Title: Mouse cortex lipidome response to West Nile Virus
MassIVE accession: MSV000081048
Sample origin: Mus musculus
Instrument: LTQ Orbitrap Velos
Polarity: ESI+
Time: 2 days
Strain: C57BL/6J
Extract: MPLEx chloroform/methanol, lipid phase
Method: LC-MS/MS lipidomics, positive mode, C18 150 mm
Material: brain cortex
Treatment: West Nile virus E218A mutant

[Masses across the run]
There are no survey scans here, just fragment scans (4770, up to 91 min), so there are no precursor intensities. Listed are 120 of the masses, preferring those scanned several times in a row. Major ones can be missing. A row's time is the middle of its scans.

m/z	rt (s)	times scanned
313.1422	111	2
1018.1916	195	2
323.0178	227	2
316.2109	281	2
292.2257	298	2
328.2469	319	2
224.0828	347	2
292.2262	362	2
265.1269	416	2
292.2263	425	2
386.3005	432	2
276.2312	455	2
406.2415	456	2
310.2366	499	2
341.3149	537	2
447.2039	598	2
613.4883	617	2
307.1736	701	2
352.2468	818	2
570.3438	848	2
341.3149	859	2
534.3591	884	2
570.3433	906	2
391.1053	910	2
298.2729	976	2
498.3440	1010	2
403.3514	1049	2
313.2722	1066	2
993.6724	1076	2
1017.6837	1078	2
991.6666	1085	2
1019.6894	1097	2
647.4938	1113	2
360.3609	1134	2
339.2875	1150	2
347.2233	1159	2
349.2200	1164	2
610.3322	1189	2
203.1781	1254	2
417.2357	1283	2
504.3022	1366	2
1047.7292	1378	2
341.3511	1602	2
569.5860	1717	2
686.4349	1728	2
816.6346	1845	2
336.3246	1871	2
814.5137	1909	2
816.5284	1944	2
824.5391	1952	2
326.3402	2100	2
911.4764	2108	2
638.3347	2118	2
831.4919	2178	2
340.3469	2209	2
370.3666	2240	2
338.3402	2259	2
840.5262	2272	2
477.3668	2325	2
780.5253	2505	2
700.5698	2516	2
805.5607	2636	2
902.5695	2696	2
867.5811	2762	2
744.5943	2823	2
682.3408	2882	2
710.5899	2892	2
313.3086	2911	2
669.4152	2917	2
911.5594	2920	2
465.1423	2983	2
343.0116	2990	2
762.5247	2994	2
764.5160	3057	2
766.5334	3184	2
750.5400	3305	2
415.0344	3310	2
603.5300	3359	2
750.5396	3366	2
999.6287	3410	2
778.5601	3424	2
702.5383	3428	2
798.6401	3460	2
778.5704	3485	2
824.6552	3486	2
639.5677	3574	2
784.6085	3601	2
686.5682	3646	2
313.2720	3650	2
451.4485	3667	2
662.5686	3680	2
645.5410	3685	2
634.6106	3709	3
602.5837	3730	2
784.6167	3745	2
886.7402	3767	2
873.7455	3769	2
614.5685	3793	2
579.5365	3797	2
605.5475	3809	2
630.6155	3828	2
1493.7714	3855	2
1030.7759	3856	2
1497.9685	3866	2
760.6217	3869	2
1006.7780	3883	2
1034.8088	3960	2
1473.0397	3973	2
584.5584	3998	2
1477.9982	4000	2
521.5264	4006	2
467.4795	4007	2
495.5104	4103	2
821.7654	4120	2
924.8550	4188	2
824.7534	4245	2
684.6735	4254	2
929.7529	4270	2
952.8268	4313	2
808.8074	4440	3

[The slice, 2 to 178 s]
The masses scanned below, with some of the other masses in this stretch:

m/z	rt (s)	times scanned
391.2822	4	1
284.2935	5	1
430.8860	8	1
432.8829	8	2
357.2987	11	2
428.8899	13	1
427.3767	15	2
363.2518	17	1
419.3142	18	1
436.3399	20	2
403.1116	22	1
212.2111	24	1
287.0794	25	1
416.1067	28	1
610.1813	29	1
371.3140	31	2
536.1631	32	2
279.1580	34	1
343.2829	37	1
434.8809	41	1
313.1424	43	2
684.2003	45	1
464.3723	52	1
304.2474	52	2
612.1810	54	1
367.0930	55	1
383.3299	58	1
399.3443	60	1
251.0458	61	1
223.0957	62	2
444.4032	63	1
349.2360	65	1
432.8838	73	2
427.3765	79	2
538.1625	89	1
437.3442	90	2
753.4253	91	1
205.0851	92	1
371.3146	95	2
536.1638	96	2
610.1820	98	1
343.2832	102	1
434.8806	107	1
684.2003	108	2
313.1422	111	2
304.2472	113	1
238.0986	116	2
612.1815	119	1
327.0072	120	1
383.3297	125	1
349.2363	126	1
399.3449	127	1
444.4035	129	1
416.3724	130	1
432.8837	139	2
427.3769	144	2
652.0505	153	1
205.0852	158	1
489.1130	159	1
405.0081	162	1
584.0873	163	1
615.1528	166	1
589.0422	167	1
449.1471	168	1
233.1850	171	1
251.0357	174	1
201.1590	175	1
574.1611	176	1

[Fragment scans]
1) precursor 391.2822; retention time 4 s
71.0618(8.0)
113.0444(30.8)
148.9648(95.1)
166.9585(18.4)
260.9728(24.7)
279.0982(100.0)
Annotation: Ion formula probably C24H39O4+. A better scan would help confirm this. Some main peaks are unassigned, so the spectrum may be mixed.

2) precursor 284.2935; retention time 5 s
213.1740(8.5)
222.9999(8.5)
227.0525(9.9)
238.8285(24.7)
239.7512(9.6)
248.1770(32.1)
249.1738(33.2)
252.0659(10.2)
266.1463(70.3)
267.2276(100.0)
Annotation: Ion formula probably C18H38NO+.

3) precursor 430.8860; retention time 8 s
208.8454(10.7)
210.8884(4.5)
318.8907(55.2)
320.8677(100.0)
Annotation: Likely inorganic or metal-containing ion. Estimated probability 0.65.

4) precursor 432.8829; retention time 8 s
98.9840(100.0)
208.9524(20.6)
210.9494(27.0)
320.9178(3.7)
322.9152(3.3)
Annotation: Likely inorganic or metal-containing ion. Estimated probability 0.80.

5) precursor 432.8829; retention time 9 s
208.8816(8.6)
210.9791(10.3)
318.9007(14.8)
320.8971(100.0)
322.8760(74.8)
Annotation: Likely inorganic or metal-containing ion. A better scan would help confirm this. Estimated probability 0.78.

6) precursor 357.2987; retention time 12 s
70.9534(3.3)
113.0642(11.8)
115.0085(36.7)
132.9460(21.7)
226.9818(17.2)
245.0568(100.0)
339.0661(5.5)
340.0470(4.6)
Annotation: Composition C21H41O4+; not identified further. A better scan would help confirm this. Some main peaks are unassigned, so the spectrum may be mixed.

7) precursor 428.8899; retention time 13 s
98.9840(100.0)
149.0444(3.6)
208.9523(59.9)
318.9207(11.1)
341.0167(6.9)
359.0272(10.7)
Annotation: Likely Tris(1,3-dichloro-2-propyl) phosphate, O=P(OC(CCl)CCl)(OC(CCl)CCl)OC(CCl)CCl or a close isomer (C9H15Cl6O4P, [M+H]+). Estimated probability 0.77. Likely class: Organic phosphoric acids and derivatives.
Fragment ions: 208.9523 = C3H8Cl2O4P+
Ranked candidates for C9H15Cl6O4P [M+H]+: Tris(1,3-dichloro-2-propyl) phosphate, O=P(OC(CCl)CCl)(OC(CCl)CCl)OC(CCl)CCl (0.40) | other (0.60)

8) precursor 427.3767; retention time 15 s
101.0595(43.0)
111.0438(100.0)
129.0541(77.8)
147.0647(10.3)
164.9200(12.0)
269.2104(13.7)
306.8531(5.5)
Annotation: Likely formula C26H50O4 ([M+H]+, ion C26H51O4+). Estimated probability 0.98. Likely class: Fatty Acyls.
Fragment ions: 101.0595 = C5H9O2+ | 111.0438 = C6H7O2+ | 129.0541 = C6H9O3+ | 147.0647 = C6H11O4+ | 269.2104 = C16H29O3+
Ranked candidates for C26H50O4 [M+H]+: bis(8-methylnonyl) hexanedioate, CC(C)CCCCCCCOC(=O)CCCCC(=O)OCCCCCCCC(C)C (0.21) | didecyl hexanedioate, CCCCCCCCCCOC(=O)CCCCC(=O)OCCCCCCCCCC (0.08) | bis(5-methyl-2-propan-2-ylhexyl) hexanedioate, CC(C)CCC(COC(=O)CCCCC(=O)OCC(CCC(C)C)C(C)C)C(C)C (0.03) | other (0.68)

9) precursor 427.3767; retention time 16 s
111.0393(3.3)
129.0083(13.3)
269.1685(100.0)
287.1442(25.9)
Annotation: Composition C26H51O4+; not identified further. A better scan would help confirm this. Some main peaks are unassigned, so the spectrum may be mixed.

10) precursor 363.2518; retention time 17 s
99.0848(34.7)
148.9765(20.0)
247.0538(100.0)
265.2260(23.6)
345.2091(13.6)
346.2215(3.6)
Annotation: Ion formula probably C22H35O4+. A better scan would help confirm this. Some main peaks are unassigned, so the spectrum may be mixed.

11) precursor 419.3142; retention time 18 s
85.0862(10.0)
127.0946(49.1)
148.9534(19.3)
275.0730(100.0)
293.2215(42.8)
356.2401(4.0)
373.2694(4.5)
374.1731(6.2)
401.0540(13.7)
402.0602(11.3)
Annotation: Ion formula probably C26H43O4+. Another ion of the same compound would help confirm this. Some main peaks are unassigned, so the spectrum may be mixed.

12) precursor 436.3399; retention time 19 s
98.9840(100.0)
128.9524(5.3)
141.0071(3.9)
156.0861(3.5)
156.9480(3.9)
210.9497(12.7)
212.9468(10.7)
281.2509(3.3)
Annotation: Ion formula probably C26H46NO4+. A better scan would help confirm this. Some main peaks are unassigned, so the spectrum may be mixed.

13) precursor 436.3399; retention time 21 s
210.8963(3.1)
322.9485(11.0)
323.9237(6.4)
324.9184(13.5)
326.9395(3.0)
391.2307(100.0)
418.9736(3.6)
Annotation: Ion formula probably C26H46NO4+. Some main peaks are unassigned, so the spectrum may be mixed.

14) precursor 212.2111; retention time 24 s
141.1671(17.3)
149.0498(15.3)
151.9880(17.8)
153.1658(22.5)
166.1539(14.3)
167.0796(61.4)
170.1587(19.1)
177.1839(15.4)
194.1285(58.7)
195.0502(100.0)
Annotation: Composition C12H26N3+; not identified further. A better scan would help confirm this. Some main peaks are unassigned, so the spectrum may be mixed.

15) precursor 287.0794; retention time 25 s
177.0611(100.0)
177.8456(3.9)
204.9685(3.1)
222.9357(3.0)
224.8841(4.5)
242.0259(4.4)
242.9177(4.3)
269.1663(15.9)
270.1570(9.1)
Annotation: Ion formula probably C10H15N4O4S+. A better scan would help confirm this. Estimated probability 0.69.
Fragment ions: 177.0611 = C4H9N4O4+

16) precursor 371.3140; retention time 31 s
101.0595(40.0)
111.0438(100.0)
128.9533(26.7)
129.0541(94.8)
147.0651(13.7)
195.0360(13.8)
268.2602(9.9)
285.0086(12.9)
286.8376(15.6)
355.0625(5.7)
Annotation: Likely Di(2-ethylhexyl) adipate, CCCCC(CC)COC(=O)CCCCC(=O)OCC(CC)CCCC (C22H42O4, [M+H]+). Estimated probability 0.70. Likely class: Fatty Acyls. A better scan would help confirm this.
Fragment ions: 101.0595 = C5H9O2+ | 111.0438 = C6H7O2+ | 129.0541 = C6H9O3+ | 147.0651 = C6H11O4+
Ranked candidates for C22H42O4 [M+H]+: Di(2-ethylhexyl) adipate, CCCCC(CC)COC(=O)CCCCC(=O)OCC(CC)CCCC (0.70) | Dioctyl adipate, CCCCCCCCOC(=O)CCCCC(=O)OCCCCCCCC (0.06) | other (0.24)

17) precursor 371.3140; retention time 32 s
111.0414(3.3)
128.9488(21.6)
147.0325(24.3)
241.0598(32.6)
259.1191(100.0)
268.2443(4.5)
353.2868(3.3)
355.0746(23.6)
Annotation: Composition C22H43O4+; not identified further. A better scan would help confirm this. Some main peaks are unassigned, so the spectrum may be mixed.

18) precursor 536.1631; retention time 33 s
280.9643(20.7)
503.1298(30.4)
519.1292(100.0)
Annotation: Likely siloxane background ion. A better scan would help confirm this. Estimated probability 0.93.

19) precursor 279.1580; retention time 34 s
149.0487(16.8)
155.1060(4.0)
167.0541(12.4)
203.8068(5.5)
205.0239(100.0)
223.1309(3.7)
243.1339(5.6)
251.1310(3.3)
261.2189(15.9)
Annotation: Composition C16H23O4+; not identified further. A better scan would help confirm this. Some main peaks are unassigned, so the spectrum may be mixed.

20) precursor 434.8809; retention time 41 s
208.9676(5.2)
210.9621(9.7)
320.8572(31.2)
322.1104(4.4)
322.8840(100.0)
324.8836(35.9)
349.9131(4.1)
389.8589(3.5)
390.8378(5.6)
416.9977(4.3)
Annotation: Likely inorganic or metal-containing ion. Estimated probability 0.80.

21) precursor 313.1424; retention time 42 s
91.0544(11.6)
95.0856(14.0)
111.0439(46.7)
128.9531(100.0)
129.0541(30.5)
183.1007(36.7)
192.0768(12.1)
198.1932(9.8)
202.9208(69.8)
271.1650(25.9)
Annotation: Ion formula probably C19H21O4+. A better scan would help confirm this.

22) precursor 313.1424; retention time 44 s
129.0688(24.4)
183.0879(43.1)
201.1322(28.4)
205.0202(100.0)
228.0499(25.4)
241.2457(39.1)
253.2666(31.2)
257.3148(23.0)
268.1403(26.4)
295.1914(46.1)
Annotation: Ion formula probably C19H21O4+. A better scan would help confirm this.

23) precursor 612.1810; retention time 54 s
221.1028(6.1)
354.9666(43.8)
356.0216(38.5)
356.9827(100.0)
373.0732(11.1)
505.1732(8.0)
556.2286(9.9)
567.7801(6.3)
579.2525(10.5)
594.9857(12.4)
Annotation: Likely siloxane background ion. A better scan would help confirm this. Estimated probability 0.91.

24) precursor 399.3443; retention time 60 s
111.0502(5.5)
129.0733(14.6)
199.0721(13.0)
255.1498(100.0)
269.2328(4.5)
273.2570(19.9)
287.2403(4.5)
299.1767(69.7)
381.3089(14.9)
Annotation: Composition C24H47O4+; not identified further. A better scan would help confirm this. Some main peaks are unassigned, so the spectrum may be mixed.

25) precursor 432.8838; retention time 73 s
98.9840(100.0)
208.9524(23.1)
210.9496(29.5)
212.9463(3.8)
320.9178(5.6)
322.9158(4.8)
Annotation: Likely inorganic or metal-containing ion. Estimated probability 0.80.

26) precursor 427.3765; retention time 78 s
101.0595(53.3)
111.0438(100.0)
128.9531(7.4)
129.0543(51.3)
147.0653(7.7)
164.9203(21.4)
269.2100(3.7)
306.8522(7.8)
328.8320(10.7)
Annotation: Ion formula probably C26H51O4+. Another ion of the same compound would help confirm this. Estimated probability 0.52.
Fragment ions: 101.0595 = C5H9O2+ | 111.0438 = C6H7O2+ | 129.0543 = C6H9O3+ | 147.0653 = C6H11O4+

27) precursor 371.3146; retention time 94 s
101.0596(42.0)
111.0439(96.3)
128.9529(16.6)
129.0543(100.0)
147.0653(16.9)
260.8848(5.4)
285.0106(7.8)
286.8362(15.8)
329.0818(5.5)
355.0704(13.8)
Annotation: Tentatively Di(2-ethylhexyl) adipate, CCCCC(CC)COC(=O)CCCCC(=O)OCC(CC)CCCC (C22H42O4, [M+H]+). Estimated probability 0.52. Likely class: Fatty Acyls. A better scan would help confirm this.
Fragment ions: 101.0596 = C5H9O2+ | 111.0439 = C6H7O2+ | 129.0543 = C6H9O3+ | 147.0653 = C6H11O4+
Ranked candidates for C22H42O4 [M+H]+: Di(2-ethylhexyl) adipate, CCCCC(CC)COC(=O)CCCCC(=O)OCC(CC)CCCC (0.52) | Dioctyl adipate, CCCCCCCCOC(=O)CCCCC(=O)OCCCCCCCC (0.09) | other (0.39)

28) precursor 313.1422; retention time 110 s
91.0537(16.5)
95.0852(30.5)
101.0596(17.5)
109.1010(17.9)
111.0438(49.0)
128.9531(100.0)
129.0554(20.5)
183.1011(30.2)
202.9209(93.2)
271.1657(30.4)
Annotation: Ion formula probably C19H21O4+. A better scan would help confirm this.

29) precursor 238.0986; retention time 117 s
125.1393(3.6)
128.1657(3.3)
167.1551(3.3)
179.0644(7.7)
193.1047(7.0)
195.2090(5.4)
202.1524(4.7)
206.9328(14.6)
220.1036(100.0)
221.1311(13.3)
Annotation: Composition C13H17ClNO+; not identified further. A better scan would help confirm this. Some main peaks are unassigned, so the spectrum may be mixed.

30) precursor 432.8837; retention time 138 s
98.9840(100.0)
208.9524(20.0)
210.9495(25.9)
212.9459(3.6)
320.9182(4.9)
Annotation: Likely inorganic or metal-containing ion. Estimated probability 0.80.

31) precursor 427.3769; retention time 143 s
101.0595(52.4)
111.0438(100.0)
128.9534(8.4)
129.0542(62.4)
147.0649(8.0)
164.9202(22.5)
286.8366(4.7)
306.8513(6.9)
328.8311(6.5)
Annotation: Likely formula C26H50O4 ([M+H]+, ion C26H51O4+). Estimated probability 0.97. Likely class: Fatty Acyls.
Fragment ions: 101.0595 = C5H9O2+ | 111.0438 = C6H7O2+ | 129.0542 = C6H9O3+ | 147.0649 = C6H11O4+
Ranked candidates for C26H50O4 [M+H]+: bis(8-methylnonyl) hexanedioate, CC(C)CCCCCCCOC(=O)CCCCC(=O)OCCCCCCCC(C)C (0.21) | didecyl hexanedioate, CCCCCCCCCCOC(=O)CCCCC(=O)OCCCCCCCCCC (0.08) | bis(5-methyl-2-propan-2-ylhexyl) hexanedioate, CC(C)CCC(COC(=O)CCCCC(=O)OCC(CCC(C)C)C(C)C)C(C)C (0.03) | other (0.68)

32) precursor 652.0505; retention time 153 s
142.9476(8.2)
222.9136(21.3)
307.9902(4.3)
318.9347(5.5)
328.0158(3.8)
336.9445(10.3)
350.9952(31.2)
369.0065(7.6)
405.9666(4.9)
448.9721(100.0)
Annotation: Likely inorganic or metal-containing ion. Estimated probability 0.80.

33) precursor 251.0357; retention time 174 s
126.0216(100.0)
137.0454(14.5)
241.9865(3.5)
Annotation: The ion at 126.0216 would be the monomer if this is a proton-bound dimer. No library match. Formula candidates: C12H9ClFN2O+ 0.16. Small ions: 137.0454 C5H5N4O+.

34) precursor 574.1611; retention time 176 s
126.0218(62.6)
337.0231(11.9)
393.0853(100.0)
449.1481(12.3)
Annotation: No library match. Formula candidates: C30H28N3O7S+ 0.14.

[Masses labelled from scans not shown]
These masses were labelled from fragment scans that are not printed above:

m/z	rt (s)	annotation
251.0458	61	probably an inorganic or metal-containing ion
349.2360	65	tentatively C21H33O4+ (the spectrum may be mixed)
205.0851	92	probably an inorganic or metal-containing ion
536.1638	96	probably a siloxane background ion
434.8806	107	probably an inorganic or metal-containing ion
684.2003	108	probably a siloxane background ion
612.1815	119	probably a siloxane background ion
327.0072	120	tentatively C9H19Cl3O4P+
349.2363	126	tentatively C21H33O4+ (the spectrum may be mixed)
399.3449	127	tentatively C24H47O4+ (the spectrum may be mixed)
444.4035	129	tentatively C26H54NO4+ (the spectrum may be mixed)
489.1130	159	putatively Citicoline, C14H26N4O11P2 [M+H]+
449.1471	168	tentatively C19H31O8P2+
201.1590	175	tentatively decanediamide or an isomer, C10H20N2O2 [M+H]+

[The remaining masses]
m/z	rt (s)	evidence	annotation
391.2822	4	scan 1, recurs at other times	tentatively C24H39O4+ (the spectrum may be mixed) (perhaps background, or a peak's tail)
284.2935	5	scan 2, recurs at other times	tentatively C18H38NO+ (perhaps background, or a peak's tail)
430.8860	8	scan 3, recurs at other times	probably an inorganic or metal-containing ion (perhaps background, or a peak's tail)
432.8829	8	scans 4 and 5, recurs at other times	probably an inorganic or metal-containing ion (perhaps background, or a peak's tail)
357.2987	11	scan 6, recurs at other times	probably C21H41O4+ (the spectrum may be mixed) (perhaps background, or a peak's tail)
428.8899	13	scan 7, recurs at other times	likely Tris(1,3-dichloro-2-propyl) phosphate or an isomer, C9H15Cl6O4P [M+H]+, usually a lab contaminant (perhaps background, or a peak's tail)
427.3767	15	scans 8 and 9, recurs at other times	probably C26H50O4 [M+H]+ (perhaps background, or a peak's tail)
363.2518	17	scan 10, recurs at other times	tentatively C22H35O4+ (the spectrum may be mixed) (perhaps background, or a peak's tail)
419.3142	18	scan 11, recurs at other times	tentatively C26H43O4+ (the spectrum may be mixed) (perhaps background, or a peak's tail)
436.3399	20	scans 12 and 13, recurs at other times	tentatively C26H46NO4+ (the spectrum may be mixed) (perhaps background, or a peak's tail)
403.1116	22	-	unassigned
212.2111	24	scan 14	probably C12H26N3+ (the spectrum may be mixed)
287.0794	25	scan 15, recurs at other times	tentatively C10H15N4O4S+ (perhaps background, or a peak's tail)
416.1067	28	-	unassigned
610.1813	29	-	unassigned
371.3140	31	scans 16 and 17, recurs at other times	likely Di(2-ethylhexyl) adipate, C22H42O4 [M+H]+, usually a lab contaminant (perhaps background, or a peak's tail)
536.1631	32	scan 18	probably a siloxane background ion
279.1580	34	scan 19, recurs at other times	probably C16H23O4+ (the spectrum may be mixed) (perhaps background, or a peak's tail)
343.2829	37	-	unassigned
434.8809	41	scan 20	probably an inorganic or metal-containing ion
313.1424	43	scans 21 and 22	tentatively C19H21O4+
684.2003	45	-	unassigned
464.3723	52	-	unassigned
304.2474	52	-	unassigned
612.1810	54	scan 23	probably a siloxane background ion
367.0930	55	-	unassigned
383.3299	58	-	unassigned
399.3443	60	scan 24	probably C24H47O4+ (the spectrum may be mixed)
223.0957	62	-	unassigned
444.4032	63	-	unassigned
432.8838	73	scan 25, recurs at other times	probably an inorganic or metal-containing ion (perhaps background, or a peak's tail)
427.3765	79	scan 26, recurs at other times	tentatively C26H51O4+ (perhaps background, or a peak's tail)
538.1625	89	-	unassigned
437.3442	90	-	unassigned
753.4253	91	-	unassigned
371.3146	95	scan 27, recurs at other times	tentatively Di(2-ethylhexyl) adipate, C22H42O4 [M+H]+, usually a lab contaminant (perhaps background, or a peak's tail)
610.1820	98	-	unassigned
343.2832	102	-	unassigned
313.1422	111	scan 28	tentatively C19H21O4+
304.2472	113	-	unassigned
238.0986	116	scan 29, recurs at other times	probably C13H17ClNO+ (the spectrum may be mixed) (perhaps background, or a peak's tail)
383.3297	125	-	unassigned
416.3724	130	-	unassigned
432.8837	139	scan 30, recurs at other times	probably an inorganic or metal-containing ion (perhaps background, or a peak's tail)
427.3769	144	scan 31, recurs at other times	probably C26H50O4 [M+H]+ (perhaps background, or a peak's tail)
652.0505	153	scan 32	probably an inorganic or metal-containing ion
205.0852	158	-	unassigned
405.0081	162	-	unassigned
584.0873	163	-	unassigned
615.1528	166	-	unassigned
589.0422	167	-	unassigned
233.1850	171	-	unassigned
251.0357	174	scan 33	unassigned
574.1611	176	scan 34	unassigned